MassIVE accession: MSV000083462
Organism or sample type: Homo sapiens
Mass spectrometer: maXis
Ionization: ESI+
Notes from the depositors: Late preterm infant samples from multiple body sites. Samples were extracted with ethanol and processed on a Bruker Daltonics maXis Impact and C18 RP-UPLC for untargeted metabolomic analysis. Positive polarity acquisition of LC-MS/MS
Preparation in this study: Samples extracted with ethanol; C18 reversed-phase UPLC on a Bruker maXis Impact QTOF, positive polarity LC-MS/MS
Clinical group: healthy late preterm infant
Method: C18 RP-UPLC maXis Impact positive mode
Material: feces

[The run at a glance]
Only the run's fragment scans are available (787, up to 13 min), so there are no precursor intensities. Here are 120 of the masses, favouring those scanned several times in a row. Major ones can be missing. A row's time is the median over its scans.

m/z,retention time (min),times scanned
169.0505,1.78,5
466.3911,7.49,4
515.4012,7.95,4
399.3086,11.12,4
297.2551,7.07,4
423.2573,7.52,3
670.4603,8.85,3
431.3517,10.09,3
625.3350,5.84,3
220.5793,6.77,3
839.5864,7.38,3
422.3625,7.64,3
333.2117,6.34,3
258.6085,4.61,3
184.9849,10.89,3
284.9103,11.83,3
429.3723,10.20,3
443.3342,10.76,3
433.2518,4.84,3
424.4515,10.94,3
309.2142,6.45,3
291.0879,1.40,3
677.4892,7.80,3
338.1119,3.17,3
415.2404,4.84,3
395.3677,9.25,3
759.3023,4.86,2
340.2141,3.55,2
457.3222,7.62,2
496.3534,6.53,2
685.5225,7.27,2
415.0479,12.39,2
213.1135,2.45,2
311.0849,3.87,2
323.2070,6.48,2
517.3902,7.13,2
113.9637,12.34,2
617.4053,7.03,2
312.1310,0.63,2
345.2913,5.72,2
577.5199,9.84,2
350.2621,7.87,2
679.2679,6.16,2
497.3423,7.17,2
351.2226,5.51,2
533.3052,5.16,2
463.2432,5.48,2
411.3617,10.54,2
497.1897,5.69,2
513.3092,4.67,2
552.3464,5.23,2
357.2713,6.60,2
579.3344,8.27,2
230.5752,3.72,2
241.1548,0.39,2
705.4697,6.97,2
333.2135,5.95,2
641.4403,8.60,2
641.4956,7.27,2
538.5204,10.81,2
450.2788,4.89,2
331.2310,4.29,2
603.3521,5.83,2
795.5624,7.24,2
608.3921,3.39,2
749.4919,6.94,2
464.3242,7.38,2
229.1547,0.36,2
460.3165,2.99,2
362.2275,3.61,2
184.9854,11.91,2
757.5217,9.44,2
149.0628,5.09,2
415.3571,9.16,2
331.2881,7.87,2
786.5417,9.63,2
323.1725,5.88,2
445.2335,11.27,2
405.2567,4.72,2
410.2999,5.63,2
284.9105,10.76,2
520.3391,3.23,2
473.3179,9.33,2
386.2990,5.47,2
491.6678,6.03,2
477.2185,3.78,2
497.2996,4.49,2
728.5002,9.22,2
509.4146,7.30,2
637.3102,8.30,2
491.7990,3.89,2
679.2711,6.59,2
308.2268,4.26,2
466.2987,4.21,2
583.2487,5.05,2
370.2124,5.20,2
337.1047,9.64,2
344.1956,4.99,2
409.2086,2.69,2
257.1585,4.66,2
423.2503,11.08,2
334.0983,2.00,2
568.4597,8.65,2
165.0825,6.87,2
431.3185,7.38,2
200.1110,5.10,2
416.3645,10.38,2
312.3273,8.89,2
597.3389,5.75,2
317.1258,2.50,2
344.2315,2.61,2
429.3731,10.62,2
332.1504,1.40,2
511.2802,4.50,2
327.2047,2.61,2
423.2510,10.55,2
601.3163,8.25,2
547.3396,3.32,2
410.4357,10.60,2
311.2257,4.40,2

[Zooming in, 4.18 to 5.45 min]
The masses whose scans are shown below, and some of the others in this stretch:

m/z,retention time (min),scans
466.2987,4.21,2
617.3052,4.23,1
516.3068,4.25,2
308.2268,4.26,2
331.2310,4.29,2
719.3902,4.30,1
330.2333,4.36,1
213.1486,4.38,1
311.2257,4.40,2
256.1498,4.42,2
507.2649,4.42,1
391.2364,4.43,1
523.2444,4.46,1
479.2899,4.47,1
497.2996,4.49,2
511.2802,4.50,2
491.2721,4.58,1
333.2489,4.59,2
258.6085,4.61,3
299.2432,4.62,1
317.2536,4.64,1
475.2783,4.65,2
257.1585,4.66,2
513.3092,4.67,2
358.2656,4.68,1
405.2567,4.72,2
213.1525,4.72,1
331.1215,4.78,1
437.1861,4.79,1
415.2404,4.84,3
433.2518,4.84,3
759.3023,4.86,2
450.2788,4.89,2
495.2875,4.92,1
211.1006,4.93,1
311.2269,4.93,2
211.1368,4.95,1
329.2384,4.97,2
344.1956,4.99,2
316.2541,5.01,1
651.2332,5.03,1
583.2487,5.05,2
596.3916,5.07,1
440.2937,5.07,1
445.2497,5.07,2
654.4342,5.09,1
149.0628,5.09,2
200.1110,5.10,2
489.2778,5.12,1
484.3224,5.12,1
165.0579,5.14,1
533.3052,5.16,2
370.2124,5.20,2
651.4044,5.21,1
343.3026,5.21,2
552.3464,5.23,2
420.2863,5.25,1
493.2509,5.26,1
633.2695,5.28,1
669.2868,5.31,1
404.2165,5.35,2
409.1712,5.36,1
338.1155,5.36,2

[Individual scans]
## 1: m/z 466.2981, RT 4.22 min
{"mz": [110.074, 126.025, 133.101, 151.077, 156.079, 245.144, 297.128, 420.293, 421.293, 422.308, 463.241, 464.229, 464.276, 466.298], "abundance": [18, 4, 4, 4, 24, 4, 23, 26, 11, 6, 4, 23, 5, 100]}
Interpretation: Losses from the precursor: CO2 to 422.308, CH2O2 to 420.293.

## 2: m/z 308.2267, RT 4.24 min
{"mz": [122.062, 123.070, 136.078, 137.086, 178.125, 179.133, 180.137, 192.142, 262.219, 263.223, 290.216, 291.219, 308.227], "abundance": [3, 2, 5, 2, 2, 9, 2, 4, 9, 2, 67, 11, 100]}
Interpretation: Losses from the precursor: H2O to 290.216, CH2O2 to 262.219. Formula candidates: C15H34NO3S+, score 0.09.

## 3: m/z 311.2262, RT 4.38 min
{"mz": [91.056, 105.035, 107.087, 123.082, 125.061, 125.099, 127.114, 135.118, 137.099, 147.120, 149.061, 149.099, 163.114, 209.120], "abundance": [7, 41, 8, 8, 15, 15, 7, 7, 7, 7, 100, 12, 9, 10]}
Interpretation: Tentative composition C18H31O4+.
Assigned peaks: 209.120: C12H17O3+ (loss of C6H14O); 149.061: C9H9O2+; 135.118: C10H15+ (loss of C8H16O4); 125.061: C7H9O2+ (loss of C11H22O2); 123.082: C8H11O+ (loss of C10H20O3); 107.087: C8H11+; 105.035: C7H5O+; 91.056: C7H7+

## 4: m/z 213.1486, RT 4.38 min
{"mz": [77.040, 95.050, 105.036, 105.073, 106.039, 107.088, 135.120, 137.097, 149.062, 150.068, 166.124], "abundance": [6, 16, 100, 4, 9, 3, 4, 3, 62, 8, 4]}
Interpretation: Tentative composition C12H21O3+. This spectrum alone may not be enough to confirm it. Much of the strong signal is not assigned to this ion.

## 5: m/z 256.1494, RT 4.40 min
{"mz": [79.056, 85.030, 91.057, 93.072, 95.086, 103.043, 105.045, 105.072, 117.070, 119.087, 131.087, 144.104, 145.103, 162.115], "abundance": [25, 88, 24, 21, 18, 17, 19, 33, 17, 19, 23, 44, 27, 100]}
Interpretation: Small ions: 95.086 C7H11+.

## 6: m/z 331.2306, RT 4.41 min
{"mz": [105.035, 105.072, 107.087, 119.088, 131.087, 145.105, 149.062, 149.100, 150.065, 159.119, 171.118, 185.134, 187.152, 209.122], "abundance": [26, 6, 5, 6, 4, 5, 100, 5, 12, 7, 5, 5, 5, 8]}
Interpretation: Ion formula C21H31O3+; adduct and structure open. A better scan would help confirm this. Much of the strong signal is not assigned to this ion.

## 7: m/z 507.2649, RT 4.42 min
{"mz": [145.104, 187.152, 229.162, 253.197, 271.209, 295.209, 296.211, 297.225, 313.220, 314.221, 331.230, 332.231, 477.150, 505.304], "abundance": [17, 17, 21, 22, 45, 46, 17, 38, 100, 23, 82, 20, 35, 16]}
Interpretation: Tentative composition C27H39O9+. Another ion of the same compound would help confirm this.

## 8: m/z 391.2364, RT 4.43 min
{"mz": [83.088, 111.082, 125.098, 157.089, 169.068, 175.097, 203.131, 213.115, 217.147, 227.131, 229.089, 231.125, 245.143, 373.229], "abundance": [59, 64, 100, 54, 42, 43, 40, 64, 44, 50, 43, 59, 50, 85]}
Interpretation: Tentative composition C19H35O8+. A better scan would help confirm this.

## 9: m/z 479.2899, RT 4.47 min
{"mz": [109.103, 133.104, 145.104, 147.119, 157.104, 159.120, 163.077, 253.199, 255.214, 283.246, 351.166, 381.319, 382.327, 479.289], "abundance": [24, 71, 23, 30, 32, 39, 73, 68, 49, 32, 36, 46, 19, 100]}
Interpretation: Small ions: 109.103 C8H13+.

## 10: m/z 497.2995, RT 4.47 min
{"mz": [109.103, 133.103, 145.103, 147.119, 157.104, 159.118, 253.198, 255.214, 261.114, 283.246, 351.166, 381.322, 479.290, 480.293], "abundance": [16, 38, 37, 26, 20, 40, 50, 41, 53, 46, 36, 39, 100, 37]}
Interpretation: Ion formula C27H45O6S+; adduct and structure open. A better scan would help confirm this.
Assigned peaks: 381.322: C24H45OS+ (loss of C3O5); 351.166: C19H27O4S+ (loss of C8H18O2); 283.246: C18H35S+; 253.198: C16H29S+; 159.118: C12H15+; 157.104: C9H17S+; 109.103: C8H13+

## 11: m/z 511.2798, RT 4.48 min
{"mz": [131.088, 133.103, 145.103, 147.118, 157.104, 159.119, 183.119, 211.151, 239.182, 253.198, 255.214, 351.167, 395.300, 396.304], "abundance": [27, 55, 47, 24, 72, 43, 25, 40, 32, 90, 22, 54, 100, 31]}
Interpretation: Likely formula C27H42O7S ([M+H]+, ion C27H43O7S+). Likely class: Steroids and steroid derivatives.
Assigned peaks: 395.300: C24H43O2S+ (loss of C3O5); 255.214: C16H31S+; 253.198: C16H29S+; 159.119: C9H19S+; 157.104: C9H17S+; 147.118: C11H15+; 133.103: C10H13+; 131.088: C7H15S+

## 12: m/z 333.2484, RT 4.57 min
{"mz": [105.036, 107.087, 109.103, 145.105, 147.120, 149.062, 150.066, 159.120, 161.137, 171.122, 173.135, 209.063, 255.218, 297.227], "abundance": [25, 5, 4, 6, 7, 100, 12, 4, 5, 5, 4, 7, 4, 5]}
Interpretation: Formula candidates: C18H37O3S+, score 0.67. Top candidate: [M+H]+ of C18H36O3S. Assuming C18H37O3S+: assigned ions: 297.227 C18H33OS+, 173.135 C10H21S+, 171.122 C10H19S+, 161.137 C9H21S+, 149.062 C6H13O2S+, 147.120 C8H19S+, 145.105 C8H17S+, 107.087 C8H11+, 105.036 C4H9OS+.

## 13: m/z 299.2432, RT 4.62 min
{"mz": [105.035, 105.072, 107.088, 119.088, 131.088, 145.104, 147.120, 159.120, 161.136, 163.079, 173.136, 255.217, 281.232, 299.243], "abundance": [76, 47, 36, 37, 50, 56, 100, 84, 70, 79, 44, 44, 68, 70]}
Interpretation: Losses from the precursor: H2O to 281.232.

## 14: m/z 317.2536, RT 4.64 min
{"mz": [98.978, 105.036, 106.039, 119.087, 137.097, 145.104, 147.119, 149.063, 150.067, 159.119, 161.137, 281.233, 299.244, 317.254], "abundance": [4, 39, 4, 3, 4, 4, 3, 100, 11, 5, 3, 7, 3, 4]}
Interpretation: Formula candidates: C18H37O2S+, score 0.54. Top candidate: [M+H]+ of C18H36O2S. Assuming C18H37O2S+: peaks explained: 281.233 C18H33S+, 159.119 C9H19S+, 149.063 C6H13O2S+, 137.097 C9H13O+, 105.036 C4H9OS+.

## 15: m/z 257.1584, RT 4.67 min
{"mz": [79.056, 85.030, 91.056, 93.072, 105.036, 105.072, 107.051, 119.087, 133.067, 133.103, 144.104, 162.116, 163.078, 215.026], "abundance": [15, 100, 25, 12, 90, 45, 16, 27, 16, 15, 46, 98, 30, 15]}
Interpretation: Small ions: 93.072 C7H9+, 79.056 C6H7+.

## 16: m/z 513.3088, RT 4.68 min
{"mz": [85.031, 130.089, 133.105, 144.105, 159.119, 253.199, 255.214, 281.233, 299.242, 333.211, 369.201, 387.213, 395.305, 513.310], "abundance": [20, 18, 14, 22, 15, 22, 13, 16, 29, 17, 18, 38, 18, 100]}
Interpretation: Unassigned.

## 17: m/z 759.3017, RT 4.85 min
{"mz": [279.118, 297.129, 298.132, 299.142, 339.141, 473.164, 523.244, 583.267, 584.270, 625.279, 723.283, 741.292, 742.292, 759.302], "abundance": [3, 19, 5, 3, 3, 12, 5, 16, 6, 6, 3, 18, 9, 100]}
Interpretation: Losses from the precursor: H2O to 741.292, 2 H2O to 723.283, C6H8O6 to 583.267. Formula candidates: C37H47N2O15+, score 0.17; C43H43N4O9+, score 0.08.

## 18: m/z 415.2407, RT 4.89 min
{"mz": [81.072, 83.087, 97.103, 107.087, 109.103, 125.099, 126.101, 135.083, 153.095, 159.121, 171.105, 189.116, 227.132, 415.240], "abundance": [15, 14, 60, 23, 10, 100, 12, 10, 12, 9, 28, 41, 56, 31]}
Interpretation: Small ions: 109.103 C8H13+, 107.087 C8H11+, 97.103 C7H13+, 83.087 C6H11+.

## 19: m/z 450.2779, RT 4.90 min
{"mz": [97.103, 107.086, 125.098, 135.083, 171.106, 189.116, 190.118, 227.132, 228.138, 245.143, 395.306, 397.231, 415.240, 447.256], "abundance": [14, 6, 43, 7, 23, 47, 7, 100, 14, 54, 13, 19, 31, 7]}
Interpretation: Losses from the precursor: H2O + NH3 to 415.240. Small ions: 97.103 C7H13+.

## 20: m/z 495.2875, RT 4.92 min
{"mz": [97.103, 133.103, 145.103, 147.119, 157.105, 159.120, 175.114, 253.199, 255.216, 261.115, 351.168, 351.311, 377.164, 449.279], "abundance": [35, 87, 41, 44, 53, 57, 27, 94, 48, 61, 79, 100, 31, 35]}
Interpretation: Tentative composition C27H44O6P+. Much of the strong signal is not assigned to this ion.

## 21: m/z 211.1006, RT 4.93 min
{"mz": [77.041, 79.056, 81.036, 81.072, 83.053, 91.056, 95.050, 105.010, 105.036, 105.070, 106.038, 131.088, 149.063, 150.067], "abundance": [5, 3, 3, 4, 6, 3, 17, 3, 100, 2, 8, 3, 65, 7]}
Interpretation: Formula candidates: C8H19O4S+, score 0.32.

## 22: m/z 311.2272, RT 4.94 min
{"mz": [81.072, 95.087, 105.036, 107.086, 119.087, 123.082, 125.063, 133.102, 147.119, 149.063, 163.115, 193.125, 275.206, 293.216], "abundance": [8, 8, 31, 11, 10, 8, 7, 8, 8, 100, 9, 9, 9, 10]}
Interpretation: Losses from the precursor: H2O to 293.216. Small ions: 107.086 C8H11+, 95.087 C7H11+, 81.072 C6H9+.

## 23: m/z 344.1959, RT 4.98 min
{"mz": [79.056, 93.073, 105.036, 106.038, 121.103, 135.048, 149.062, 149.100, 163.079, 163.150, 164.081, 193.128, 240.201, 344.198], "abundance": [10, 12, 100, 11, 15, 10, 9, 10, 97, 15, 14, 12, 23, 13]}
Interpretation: Small ions: 163.150 C12H19+, 121.103 C9H13+.

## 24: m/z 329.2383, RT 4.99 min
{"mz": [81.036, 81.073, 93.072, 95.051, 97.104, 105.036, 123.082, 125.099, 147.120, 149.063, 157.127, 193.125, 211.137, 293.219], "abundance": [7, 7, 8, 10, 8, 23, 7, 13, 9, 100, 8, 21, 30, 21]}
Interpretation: Losses from the precursor: 2 H2O to 293.219.

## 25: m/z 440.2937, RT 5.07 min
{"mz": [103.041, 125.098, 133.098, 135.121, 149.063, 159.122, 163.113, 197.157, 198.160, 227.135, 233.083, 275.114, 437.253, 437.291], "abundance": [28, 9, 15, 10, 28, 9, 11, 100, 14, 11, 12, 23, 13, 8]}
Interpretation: Small ions: 125.098 C8H13O+.

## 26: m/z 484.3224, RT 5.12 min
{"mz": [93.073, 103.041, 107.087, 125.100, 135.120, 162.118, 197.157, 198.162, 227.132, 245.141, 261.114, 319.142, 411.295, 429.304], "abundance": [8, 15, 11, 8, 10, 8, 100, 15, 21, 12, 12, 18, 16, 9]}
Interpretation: Small ions: 107.087 C8H11+.

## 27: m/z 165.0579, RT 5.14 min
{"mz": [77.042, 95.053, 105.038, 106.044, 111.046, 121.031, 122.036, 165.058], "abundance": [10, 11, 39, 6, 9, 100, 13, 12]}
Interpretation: Losses from the precursor: C2H4O2 to 105.038. Formula candidates: C6H13O3S+, score 0.55. Top candidate: [M+H]+ of C6H12O3S. Assuming C6H13O3S+: assigned product ions: 121.031 C4H9O2S+, 105.038 C4H9OS+, 77.042 C3H9S+.

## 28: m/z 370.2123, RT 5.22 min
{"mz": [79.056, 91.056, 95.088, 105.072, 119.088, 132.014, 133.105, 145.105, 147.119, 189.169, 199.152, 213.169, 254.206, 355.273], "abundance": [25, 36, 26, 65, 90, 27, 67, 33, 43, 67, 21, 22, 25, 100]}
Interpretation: No annotation.

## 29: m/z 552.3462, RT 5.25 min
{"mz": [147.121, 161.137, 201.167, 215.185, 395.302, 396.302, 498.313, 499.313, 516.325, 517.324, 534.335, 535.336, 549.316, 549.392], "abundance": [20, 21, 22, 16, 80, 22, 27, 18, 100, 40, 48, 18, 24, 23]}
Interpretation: Losses from the precursor: H2O to 534.335, 2 H2O to 516.325, 3 H2O to 498.313.

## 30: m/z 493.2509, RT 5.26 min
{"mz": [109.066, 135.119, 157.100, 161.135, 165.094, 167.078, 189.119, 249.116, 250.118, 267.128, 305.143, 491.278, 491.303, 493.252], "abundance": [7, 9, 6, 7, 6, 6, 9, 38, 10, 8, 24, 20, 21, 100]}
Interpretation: Small ions: 135.119 C10H15+, 109.066 C7H9O+.

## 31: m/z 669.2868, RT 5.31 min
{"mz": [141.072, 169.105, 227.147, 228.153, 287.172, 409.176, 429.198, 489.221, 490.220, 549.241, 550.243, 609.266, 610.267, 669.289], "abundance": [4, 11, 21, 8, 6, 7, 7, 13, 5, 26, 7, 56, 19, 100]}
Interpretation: Losses from the precursor: C2H4O2 to 609.266, C6H12O6 to 489.221.

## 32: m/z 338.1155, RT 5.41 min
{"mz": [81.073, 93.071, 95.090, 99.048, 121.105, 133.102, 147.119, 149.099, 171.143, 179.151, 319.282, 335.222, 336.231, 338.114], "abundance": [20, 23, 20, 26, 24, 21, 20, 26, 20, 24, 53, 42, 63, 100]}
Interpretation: Tentative composition C16H15F2N5Na+. A better scan would help confirm this.

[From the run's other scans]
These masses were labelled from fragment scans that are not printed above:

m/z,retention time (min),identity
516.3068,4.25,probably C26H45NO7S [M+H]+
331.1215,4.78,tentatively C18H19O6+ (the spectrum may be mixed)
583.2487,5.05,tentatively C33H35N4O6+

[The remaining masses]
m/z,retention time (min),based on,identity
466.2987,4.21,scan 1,unassigned
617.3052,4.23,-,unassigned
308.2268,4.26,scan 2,unassigned
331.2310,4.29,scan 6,probably C21H31O3+ (the spectrum may be mixed)
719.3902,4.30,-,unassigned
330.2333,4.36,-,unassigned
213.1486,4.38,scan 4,tentatively C12H21O3+ (the spectrum may be mixed)
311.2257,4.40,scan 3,tentatively C18H31O4+
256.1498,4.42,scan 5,unassigned
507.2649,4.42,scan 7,tentatively C27H39O9+
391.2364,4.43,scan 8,tentatively C19H35O8+
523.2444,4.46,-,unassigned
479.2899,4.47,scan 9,unassigned
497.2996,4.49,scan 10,probably C27H45O6S+
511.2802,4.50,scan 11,probably C27H42O7S [M+H]+
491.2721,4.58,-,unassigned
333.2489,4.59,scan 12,unassigned
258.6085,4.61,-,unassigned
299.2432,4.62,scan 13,unassigned
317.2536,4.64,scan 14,unassigned
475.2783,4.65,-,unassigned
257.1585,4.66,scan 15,unassigned
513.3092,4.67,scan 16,unassigned
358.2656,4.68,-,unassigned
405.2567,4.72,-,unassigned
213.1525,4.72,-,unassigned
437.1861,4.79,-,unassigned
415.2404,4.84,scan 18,unassigned
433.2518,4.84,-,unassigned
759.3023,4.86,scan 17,unassigned
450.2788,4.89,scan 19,unassigned
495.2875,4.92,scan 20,tentatively C27H44O6P+ (the spectrum may be mixed)
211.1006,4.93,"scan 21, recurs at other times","unassigned (perhaps background, or a peak's tail)"
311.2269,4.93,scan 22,unassigned
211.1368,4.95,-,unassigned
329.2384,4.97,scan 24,unassigned
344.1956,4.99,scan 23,unassigned
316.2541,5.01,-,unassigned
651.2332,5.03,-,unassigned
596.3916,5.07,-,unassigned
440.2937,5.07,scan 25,unassigned
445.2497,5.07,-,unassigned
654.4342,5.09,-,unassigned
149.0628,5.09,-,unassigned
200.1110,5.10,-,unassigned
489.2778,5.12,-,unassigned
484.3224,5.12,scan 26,unassigned
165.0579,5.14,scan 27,unassigned
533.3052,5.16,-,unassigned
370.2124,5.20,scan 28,unassigned
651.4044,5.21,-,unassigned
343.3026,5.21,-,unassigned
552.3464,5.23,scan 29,unassigned
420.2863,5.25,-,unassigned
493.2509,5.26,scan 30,unassigned
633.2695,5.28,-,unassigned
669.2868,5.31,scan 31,unassigned
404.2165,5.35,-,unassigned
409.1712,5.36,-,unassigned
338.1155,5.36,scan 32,tentatively C16H15F2N5Na+